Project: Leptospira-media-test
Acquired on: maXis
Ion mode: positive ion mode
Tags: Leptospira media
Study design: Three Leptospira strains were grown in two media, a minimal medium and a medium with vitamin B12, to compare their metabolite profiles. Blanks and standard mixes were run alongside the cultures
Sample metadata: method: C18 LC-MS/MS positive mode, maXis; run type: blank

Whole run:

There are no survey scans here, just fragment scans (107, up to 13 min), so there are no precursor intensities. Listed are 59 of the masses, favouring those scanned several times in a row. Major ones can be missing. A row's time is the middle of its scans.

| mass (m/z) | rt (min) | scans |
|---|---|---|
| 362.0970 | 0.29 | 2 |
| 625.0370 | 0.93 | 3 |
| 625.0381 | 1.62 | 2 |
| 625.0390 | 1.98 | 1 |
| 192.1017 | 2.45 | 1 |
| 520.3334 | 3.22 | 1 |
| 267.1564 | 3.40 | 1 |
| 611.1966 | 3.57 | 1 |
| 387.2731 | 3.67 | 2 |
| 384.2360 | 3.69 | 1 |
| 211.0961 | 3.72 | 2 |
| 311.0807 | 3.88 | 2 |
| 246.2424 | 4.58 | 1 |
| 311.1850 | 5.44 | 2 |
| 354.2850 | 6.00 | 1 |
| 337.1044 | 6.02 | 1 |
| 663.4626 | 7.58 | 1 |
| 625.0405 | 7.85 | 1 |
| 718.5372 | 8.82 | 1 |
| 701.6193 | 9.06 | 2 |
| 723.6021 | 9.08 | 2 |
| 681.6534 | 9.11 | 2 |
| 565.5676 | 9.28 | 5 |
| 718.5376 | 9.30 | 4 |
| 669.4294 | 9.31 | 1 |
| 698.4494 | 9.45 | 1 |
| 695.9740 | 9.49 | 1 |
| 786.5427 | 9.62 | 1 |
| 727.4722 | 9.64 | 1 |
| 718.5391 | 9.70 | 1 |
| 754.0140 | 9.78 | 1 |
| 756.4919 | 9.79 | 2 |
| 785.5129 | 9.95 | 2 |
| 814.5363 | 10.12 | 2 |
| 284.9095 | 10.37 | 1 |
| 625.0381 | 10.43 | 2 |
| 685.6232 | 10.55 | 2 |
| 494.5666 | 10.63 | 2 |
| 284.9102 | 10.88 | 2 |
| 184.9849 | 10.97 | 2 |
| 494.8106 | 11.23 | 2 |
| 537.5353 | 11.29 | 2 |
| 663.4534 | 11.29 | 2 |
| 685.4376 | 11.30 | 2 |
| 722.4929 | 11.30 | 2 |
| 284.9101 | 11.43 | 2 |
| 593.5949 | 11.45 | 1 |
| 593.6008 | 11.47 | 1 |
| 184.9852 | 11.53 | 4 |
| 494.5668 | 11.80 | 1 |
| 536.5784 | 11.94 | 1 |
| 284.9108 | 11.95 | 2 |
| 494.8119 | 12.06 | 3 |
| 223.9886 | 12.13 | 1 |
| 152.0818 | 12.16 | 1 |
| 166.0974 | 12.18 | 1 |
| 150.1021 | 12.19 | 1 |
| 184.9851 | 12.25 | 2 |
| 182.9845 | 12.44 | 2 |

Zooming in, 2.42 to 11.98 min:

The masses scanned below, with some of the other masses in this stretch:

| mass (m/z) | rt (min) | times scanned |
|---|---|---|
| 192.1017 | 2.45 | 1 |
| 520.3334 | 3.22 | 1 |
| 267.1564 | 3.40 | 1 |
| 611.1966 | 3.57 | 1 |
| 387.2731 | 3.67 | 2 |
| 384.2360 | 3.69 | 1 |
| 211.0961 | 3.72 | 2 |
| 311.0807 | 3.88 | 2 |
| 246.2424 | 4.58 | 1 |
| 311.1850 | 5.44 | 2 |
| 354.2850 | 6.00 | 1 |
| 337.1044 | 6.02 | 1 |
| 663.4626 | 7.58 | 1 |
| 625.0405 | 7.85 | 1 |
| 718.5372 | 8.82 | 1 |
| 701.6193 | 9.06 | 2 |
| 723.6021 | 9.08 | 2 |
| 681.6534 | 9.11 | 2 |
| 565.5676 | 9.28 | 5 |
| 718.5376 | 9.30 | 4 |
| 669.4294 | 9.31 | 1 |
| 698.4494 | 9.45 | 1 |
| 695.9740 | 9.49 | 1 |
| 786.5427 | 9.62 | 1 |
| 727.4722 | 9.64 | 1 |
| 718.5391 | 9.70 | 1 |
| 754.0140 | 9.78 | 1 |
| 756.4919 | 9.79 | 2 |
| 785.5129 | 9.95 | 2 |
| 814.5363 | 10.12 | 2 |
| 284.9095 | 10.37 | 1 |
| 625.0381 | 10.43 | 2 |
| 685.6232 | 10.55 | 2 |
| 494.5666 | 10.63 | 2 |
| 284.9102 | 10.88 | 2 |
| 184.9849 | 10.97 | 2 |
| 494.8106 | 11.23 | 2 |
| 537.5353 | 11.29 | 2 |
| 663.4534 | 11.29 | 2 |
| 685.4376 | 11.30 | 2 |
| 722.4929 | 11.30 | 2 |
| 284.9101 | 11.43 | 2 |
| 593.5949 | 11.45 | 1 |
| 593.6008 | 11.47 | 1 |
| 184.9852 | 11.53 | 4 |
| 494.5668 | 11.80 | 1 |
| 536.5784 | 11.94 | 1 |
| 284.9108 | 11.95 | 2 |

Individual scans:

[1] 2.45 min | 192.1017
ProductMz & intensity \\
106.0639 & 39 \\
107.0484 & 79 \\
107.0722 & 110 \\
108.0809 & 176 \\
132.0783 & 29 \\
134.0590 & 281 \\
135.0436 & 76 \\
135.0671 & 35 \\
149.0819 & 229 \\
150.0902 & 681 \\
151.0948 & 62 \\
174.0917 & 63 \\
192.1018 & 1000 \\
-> Composition C11H14NO2+; not identified further.

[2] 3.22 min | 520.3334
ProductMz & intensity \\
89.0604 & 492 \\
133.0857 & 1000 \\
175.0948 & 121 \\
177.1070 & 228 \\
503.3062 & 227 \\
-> Likely undecaethylene glycol, OCCOCCOCCOCCOCCOCCOCCOCCOCCOCCOCCO (C22H46O12, [M+NH4]+). Confidence 0.89. Likely class: Organooxygen compounds.
Peaks: 89.0604 = C4H9O2+ (piece *CCOCCO); 133.0857 = C6H13O3+ (piece *CCOCCOCCO); 503.3062 = C22H47O12+
Structure candidates for C22H46O12 [M+NH4]+, most likely first: undecaethylene glycol, OCCOCCOCCOCCOCCOCCOCCOCCOCCOCCOCCO (0.89); none of these (0.11)

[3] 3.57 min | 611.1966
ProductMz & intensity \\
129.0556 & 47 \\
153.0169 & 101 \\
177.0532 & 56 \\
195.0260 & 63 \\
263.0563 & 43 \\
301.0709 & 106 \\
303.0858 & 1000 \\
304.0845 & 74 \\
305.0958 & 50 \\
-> Tentatively Hesperidin, COc1ccc(C2CC(=O)c3c(O)cc(OC4OC(COC5OC(C)C(O)C(O)C5O)C(O)C(O)C4O)cc3O2)cc1O or a related isomer (C28H34O15, [M+H]+). Confidence 0.52. Likely class: Flavonoids.
Peaks: 263.0563 = C13H11O6+; 301.0709 = C16H13O6+; 303.0858 = C16H15O6+; 305.0958 = C23H13O+

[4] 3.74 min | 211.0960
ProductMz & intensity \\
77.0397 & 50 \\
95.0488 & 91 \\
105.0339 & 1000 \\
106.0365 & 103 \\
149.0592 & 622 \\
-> Likely 2-(2-Hydroxyethoxy)ethyl benzoate, O=C(OCCOCCO)c1ccccc1 (C11H14O4, [M+H]+). Confidence 0.75. Likely class: Benzene and substituted derivatives.
Peaks: 95.0488 = C6H7O+; 105.0339 = C7H5O+ benzoyl; 149.0592 = C9H9O2+ (piece *CCOC(=O)c1ccccc1)
Structure candidates for C11H14O4 [M+H]+, most likely first: 2-(2-Hydroxyethoxy)ethyl benzoate, O=C(OCCOCCO)c1ccccc1 (0.75); none of these (0.25)

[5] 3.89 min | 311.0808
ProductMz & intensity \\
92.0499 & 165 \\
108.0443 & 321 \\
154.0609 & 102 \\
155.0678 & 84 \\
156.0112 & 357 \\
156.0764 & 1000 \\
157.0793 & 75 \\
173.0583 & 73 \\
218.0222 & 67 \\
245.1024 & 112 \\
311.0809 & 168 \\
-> Likely Sulfadimethoxine, COc1cc(NS(=O)(=O)c2ccc(N)cc2)nc(OC)n1 (C12H14N4O4S, [M+H]+). Confidence 0.79. Likely class: Benzene and substituted derivatives.
Peaks: 92.0499 = C6H6N+ (piece *c1ccc(N)cc1); 108.0443 = C6H6NO+; 154.0609 = C6H8N3O2+ (piece *Nc1cc(OC)nc(OC)n1); 156.0112 = C6H6NO2S+ (piece *S(=O)(=O)c1ccc(N)cc1); 156.0764 = C6H10N3O2+ (piece *Nc1cc(OC)nc(OC)n1); 218.0222 = C6H8N3O4S+ (piece *S(=O)(=O)Nc1cc(OC)nc(OC)n1); 245.1024 = C12H13N4O2+; 311.0809 = C12H15N4O4S+ precursor
Structure candidates for C12H14N4O4S [M+H]+, most likely first: Sulfadimethoxine, COc1cc(NS(=O)(=O)c2ccc(N)cc2)nc(OC)n1 (0.79); sulphamoprine, COc1cc(OC)nc(NS(=O)(=O)c2ccc(N)cc2)n1 (0.09); Sulfadoxine, COc1ncnc(NS(=O)(=O)c2ccc(N)cc2)c1OC (0.05); none of these (0.07)

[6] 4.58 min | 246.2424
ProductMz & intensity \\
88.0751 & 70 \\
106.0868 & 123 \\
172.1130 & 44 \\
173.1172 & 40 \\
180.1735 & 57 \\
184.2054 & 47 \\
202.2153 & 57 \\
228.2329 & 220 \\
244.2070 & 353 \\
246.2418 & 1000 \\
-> Composition C14H32NO2+; not identified further. Confidence 0.98.
Peaks: 88.0751 = C4H10NO+; 106.0868 = C4H12NO2+; 180.1735 = C12H22N+; 184.2054 = C12H26N+; 202.2153 = C12H28NO+; 228.2329 = C14H30NO+; 246.2418 = C14H32NO2+ precursor

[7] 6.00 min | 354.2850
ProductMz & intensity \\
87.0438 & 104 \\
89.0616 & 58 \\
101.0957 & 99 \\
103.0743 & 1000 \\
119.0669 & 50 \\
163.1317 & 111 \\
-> Tentative composition C17H40NO6+. Confidence 0.68. Likely class: Organooxygen compounds.
Peaks: 87.0438 = C4H7O2+; 101.0957 = C6H13O+; 103.0743 = C5H11O2+
Structure candidates for C17H36O6 [M+NH4]+, most likely first: CCCCOCCOCCOCOCCOCCOCCCC (0.50); none of these (0.50)

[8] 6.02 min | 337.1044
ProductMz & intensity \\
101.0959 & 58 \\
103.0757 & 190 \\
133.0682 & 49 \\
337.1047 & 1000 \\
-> Likely Diethylene glycol dibenzoate, O=C(OCCOCCOC(=O)c1ccccc1)c1ccccc1 (C18H18O5, [M+Na]+). A better scan would help confirm this. Confidence 0.72.
Peaks: 101.0959 = C6H13O+; 103.0757 = C5H11O2+; 337.1047 = C18H18NaO5+ precursor
Structure candidates for C18H18O5 [M+Na]+, most likely first: Diethylene glycol dibenzoate, O=C(OCCOCCOC(=O)c1ccccc1)c1ccccc1 (0.72); none of these (0.28)

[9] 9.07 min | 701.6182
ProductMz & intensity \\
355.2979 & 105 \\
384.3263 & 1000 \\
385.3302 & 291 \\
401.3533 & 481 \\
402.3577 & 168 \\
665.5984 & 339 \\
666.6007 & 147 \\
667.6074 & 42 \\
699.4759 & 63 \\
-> Tentative composition C44H81N2O4+. Confidence 0.67. Likely class: Fatty Acyls.
Peaks: 355.2979 = C25H39O+; 384.3263 = C26H42NO+; 401.3533 = C26H45N2O+; 665.5984 = C44H77N2O2+
Structure candidates for C44H80N2O4 [M+H]+, most likely first: CCCCCCC(O)CCCCCCCCCCC(=O)NCc1cccc(CNC(=O)CCCCCCCCCCC(O)CCCCCC)c1 (0.28); CCCCCCC(O)CCCCCCCCCCC(=O)NCc1ccc(CNC(=O)CCCCCCCCCCC(O)CCCCCC)cc1 (0.17); CCCCCCCC(O)CCCCCCCCCC(=O)NCc1cccc(CNC(=O)CCCCCCCCCC(O)CCCCCCC)c1 (0.03); none of these (0.52)

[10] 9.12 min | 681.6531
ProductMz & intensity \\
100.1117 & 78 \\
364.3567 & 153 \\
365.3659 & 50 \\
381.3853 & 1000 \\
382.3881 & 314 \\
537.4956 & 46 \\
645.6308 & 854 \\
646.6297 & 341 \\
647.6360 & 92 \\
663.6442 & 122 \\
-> Tentatively CCCCCCC(O)CCCCCCCCCCC(=O)NCCCCCCNC(=O)CCCCCCCCCCC(O)CCCCCC or a related isomer (C42H84N2O4, [M+H]+). Confidence 0.51. Likely class: Fatty Acyls.
Peaks: 100.1117 = C6H14N+; 364.3567 = C24H46NO+; 381.3853 = C24H49N2O+; 537.4956 = C33H65N2O3+; 645.6308 = C42H81N2O2+

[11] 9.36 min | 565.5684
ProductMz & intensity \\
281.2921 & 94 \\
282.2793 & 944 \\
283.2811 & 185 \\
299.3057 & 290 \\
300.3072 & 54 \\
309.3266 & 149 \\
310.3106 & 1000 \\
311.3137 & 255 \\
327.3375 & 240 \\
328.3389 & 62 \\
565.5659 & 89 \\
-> Likely N-[2-(hexadecanoylamino)ethyl]octadecanamide, CCCCCCCCCCCCCCCCCC(=O)NCCNC(=O)CCCCCCCCCCCCCCC or a close isomer (C36H72N2O2, [M+H]+). Confidence 0.73. Likely class: Fatty Acyls.
Peaks: 282.2793 = C18H36NO+; 299.3057 = C18H39N2O+; 309.3266 = C20H41N2+; 310.3106 = C20H40NO+; 327.3375 = C20H43N2O+; 565.5659 = C36H73N2O2+ precursor

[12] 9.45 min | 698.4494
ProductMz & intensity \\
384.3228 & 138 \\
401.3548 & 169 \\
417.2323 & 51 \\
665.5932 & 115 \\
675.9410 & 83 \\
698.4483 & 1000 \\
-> Likely siloxane background ion. A better scan would help confirm this. Confidence 0.93.

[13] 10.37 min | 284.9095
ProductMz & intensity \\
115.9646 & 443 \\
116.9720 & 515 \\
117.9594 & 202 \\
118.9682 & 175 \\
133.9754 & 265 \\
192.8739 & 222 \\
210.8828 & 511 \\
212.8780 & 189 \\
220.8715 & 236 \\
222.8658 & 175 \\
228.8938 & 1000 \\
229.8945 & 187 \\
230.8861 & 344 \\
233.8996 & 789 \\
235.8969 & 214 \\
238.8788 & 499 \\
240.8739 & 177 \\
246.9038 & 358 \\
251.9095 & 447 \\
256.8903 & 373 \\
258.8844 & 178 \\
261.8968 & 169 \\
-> Likely inorganic or metal-containing ion. Confidence 0.80.

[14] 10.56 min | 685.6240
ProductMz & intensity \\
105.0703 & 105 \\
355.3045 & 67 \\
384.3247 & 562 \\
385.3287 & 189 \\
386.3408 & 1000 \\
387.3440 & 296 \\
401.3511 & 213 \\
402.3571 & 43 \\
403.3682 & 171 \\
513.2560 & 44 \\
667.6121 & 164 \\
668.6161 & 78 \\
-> Tentative composition C44H81N2O3+. Confidence 0.59.
Peaks: 105.0703 = C8H9+; 384.3247 = C26H42NO+; 386.3408 = C26H44NO+; 401.3511 = C26H45N2O+; 403.3682 = C26H47N2O+; 667.6121 = C44H79N2O2+
Structure candidates for C44H80N2O3 [M+H]+, most likely first: CCCCCCCCCCCCCCCCCC(=O)NCc1cccc(CNC(=O)CCCCCCCCCCC(O)CCCCCC)c1 (0.26); none of these (0.74)

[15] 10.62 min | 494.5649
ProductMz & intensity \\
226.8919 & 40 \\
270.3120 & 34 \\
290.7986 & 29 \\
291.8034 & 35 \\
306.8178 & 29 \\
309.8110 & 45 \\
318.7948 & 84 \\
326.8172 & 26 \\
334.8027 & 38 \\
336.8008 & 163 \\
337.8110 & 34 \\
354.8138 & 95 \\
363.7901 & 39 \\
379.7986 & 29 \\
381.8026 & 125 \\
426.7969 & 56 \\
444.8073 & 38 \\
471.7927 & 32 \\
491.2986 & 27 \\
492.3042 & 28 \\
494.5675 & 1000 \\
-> Likely inorganic or metal-containing ion. Confidence 0.80.

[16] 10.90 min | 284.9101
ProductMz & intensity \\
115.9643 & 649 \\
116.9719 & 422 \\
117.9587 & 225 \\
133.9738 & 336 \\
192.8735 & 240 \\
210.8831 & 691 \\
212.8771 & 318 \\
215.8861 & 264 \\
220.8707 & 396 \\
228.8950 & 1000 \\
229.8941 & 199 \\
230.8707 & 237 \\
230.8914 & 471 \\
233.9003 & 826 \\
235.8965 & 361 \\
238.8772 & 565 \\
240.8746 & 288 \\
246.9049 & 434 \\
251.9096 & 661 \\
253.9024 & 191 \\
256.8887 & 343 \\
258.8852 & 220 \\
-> Likely inorganic or metal-containing ion. Confidence 0.80.

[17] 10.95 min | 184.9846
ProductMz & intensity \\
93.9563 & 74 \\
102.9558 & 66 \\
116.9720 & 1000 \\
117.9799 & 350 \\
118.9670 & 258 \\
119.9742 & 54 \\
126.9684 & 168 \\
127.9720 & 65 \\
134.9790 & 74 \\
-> Likely inorganic or metal-containing ion. Confidence 0.80.

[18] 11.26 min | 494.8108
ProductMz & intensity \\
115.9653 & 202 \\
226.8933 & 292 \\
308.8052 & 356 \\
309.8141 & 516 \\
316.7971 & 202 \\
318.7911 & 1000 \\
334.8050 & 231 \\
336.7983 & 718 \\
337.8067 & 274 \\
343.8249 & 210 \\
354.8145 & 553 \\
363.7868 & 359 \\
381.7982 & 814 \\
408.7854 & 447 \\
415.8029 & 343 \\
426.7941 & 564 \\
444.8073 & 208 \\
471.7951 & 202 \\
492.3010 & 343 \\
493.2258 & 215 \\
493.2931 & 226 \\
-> Likely inorganic or metal-containing ion. Confidence 0.80.

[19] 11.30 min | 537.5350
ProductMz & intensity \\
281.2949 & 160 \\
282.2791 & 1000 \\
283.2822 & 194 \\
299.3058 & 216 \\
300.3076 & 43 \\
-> Tentatively N-[2-(hexadecanoylamino)ethyl]hexadecanamide, CCCCCCCCCCCCCCCC(=O)NCCNC(=O)CCCCCCCCCCCCCCC or a related isomer (C34H68N2O2, [M+H]+). Confidence 0.66. Likely class: Fatty Acyls.
Peaks: 281.2949 = C18H37N2+; 282.2791 = C18H36NO+; 299.3058 = C18H39N2O+

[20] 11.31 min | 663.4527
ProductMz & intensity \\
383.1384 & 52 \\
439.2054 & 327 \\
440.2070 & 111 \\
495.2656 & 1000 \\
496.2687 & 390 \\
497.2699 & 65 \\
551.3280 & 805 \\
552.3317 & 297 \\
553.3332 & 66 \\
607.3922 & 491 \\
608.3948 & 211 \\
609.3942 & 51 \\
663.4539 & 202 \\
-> [M+H]+, C42H63O4P, CC(C)(C)c1ccc(OP(=O)(Oc2ccc(C(C)(C)C)cc2C(C)(C)C)Oc2ccc(C(C)(C)C)cc2C(C)(C)C)c(C(C)(C)C)c1, Tris(2,4-di-tert-butylphenyl)phosphate [level 2]. Class: Organic acids and derivatives > Organic phosphoric acids and derivatives.
Peaks: 383.1384 = C22H24O4P+; 439.2054 = C26H32O4P+; 495.2656 = C30H40O4P+; 551.3280 = C34H48O4P+; 607.3922 = C38H56O4P+; 663.4539 = C42H64O4P+ precursor

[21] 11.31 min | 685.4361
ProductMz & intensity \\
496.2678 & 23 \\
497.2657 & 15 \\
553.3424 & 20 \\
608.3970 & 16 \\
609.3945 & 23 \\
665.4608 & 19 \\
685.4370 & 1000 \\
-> Comes out with scan 20, and the two masses fit one molecule, C42H63O4P, as [M+H]+ there and [M+Na]+ here. Likely Tris(2,4-di-tert-butylphenyl)phosphate, CC(C)(C)c1ccc(OP(=O)(Oc2ccc(C(C)(C)C)cc2C(C)(C)C)Oc2ccc(C(C)(C)C)cc2C(C)(C)C)c(C(C)(C)C)c1 (C42H63O4P, [M+Na]+). Confidence 0.74. Likely class: Organic phosphoric acids and derivatives. This ion alone may not settle the call.
Peaks: 496.2678 = C28H42NaO4P+•; 685.4370 = C42H63NaO4P+ precursor

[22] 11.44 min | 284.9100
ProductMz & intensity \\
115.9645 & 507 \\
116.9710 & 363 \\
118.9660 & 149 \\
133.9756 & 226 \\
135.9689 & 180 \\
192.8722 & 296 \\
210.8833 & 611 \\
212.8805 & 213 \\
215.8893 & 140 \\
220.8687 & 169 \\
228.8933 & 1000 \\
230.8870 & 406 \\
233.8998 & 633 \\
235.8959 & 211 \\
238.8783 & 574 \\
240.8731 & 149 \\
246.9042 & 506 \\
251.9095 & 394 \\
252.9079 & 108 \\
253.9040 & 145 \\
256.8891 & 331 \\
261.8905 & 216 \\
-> Likely inorganic or metal-containing ion. Confidence 0.80.

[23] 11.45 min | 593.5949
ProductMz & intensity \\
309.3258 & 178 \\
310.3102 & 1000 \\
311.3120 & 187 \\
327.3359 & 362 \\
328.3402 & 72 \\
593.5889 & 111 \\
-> Likely CCCCCCCCCCCCCCCCCC(=O)NCCNC(=O)CCCCCCCCCCCCCCCCC or a close isomer (C38H76N2O2, [M+H]+). Confidence 0.75. Likely class: Fatty Acyls.
Peaks: 309.3258 = C20H41N2+; 310.3102 = C20H40NO+; 327.3359 = C20H43N2O+

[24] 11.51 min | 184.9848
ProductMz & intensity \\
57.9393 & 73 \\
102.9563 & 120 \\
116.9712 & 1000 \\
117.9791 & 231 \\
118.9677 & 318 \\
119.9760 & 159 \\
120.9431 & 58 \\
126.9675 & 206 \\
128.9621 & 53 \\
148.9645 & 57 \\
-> Likely inorganic or metal-containing ion. Confidence 0.80.

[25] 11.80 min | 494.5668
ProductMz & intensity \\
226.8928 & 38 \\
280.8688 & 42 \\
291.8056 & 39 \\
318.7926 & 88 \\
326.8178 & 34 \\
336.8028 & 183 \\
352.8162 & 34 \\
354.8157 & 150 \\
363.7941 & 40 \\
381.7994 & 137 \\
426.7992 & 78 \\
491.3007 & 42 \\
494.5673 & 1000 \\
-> Likely inorganic or metal-containing ion. Confidence 0.80.

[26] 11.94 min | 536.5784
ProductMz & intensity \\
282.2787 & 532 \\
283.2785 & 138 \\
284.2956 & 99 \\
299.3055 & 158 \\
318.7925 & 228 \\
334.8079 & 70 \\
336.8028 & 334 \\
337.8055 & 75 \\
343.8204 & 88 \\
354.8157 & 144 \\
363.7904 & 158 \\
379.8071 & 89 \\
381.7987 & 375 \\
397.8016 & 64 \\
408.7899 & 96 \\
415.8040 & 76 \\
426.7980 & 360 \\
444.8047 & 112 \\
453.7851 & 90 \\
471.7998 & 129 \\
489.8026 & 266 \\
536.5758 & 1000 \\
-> Likely inorganic or metal-containing ion. Confidence 0.80.

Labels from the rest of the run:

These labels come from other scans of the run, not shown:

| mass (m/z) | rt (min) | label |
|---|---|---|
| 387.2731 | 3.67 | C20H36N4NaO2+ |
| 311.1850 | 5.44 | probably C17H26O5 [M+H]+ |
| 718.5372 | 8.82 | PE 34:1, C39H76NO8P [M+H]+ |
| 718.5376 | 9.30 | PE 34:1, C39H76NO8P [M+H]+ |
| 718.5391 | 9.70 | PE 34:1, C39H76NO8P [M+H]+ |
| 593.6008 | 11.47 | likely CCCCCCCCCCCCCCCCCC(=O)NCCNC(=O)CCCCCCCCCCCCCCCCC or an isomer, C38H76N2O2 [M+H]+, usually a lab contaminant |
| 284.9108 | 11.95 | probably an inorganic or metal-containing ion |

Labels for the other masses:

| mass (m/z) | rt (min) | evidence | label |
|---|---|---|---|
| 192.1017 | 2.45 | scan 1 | probably C11H14NO2+ |
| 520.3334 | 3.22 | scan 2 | likely undecaethylene glycol, C22H46O12 [M+NH4]+, usually a lab contaminant |
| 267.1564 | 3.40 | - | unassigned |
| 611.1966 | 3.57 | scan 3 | tentatively Hesperidin or an isomer, C28H34O15 [M+H]+ |
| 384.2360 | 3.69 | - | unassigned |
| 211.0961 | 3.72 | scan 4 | likely 2-(2-Hydroxyethoxy)ethyl benzoate, C11H14O4 [M+H]+, usually a lab contaminant |
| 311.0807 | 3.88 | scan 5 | likely Sulfadimethoxine, C12H14N4O4S [M+H]+, often an added standard |
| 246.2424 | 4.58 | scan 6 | C14H32NO2+ |
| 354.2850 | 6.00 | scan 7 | tentatively C17H40NO6+ |
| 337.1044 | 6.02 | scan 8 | likely Diethylene glycol dibenzoate, C18H18O5 [M+Na]+, usually a lab contaminant |
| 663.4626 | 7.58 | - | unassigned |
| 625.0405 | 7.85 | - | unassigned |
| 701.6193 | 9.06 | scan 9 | tentatively C44H81N2O4+ |
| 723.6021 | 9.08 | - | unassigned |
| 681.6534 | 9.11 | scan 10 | tentatively CCCCCCC(O)CCCCCCCCCCC(=O)NCCCCCCNC(=O)CCCCCCCCCCC(O)CCCCCC or an isomer, C42H84N2O4 [M+H]+, usually a lab contaminant |
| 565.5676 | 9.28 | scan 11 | likely N-[2-(hexadecanoylamino)ethyl]octadecanamide or an isomer, C36H72N2O2 [M+H]+, usually a lab contaminant |
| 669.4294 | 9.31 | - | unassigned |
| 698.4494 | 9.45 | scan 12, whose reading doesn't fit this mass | unassigned |
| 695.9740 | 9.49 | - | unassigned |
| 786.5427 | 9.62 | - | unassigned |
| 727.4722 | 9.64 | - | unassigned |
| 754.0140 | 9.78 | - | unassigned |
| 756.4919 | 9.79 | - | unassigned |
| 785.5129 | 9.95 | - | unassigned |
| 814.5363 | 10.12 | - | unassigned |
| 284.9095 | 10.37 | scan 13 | probably an inorganic or metal-containing ion |
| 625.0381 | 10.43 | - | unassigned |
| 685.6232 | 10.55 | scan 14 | tentatively C44H81N2O3+ |
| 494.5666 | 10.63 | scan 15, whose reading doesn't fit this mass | unassigned |
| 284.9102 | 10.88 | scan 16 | probably an inorganic or metal-containing ion |
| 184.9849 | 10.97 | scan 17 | probably an inorganic or metal-containing ion |
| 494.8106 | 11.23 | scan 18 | probably an inorganic or metal-containing ion |
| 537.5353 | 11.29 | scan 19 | tentatively N-[2-(hexadecanoylamino)ethyl]hexadecanamide or an isomer, C34H68N2O2 [M+H]+, usually a lab contaminant |
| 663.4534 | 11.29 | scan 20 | putatively Tris(2,4-di-tert-butylphenyl)phosphate, C42H63O4P [M+H]+, usually a lab contaminant |
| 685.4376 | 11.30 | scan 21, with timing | probably [M+Na]+ of the molecule that gives 663.4534 (putatively Tris(2,4-di-tert-butylphenyl)phosphate), usually a lab contaminant |
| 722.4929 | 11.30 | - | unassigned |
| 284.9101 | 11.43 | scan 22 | probably an inorganic or metal-containing ion |
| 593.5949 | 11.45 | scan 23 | likely CCCCCCCCCCCCCCCCCC(=O)NCCNC(=O)CCCCCCCCCCCCCCCCC or an isomer, C38H76N2O2 [M+H]+, usually a lab contaminant |
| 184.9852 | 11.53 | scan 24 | probably an inorganic or metal-containing ion |
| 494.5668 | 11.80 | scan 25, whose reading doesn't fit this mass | unassigned |
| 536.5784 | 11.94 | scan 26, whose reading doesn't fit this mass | unassigned |

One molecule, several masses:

- At 11.29 min, 2 masses probably come from one molecule, putatively Tris(2,4-di-tert-butylphenyl)phosphate (C42H63O4P), usually a lab contaminant: 663.4534 [M+H]+ and 685.4376 [M+Na]+.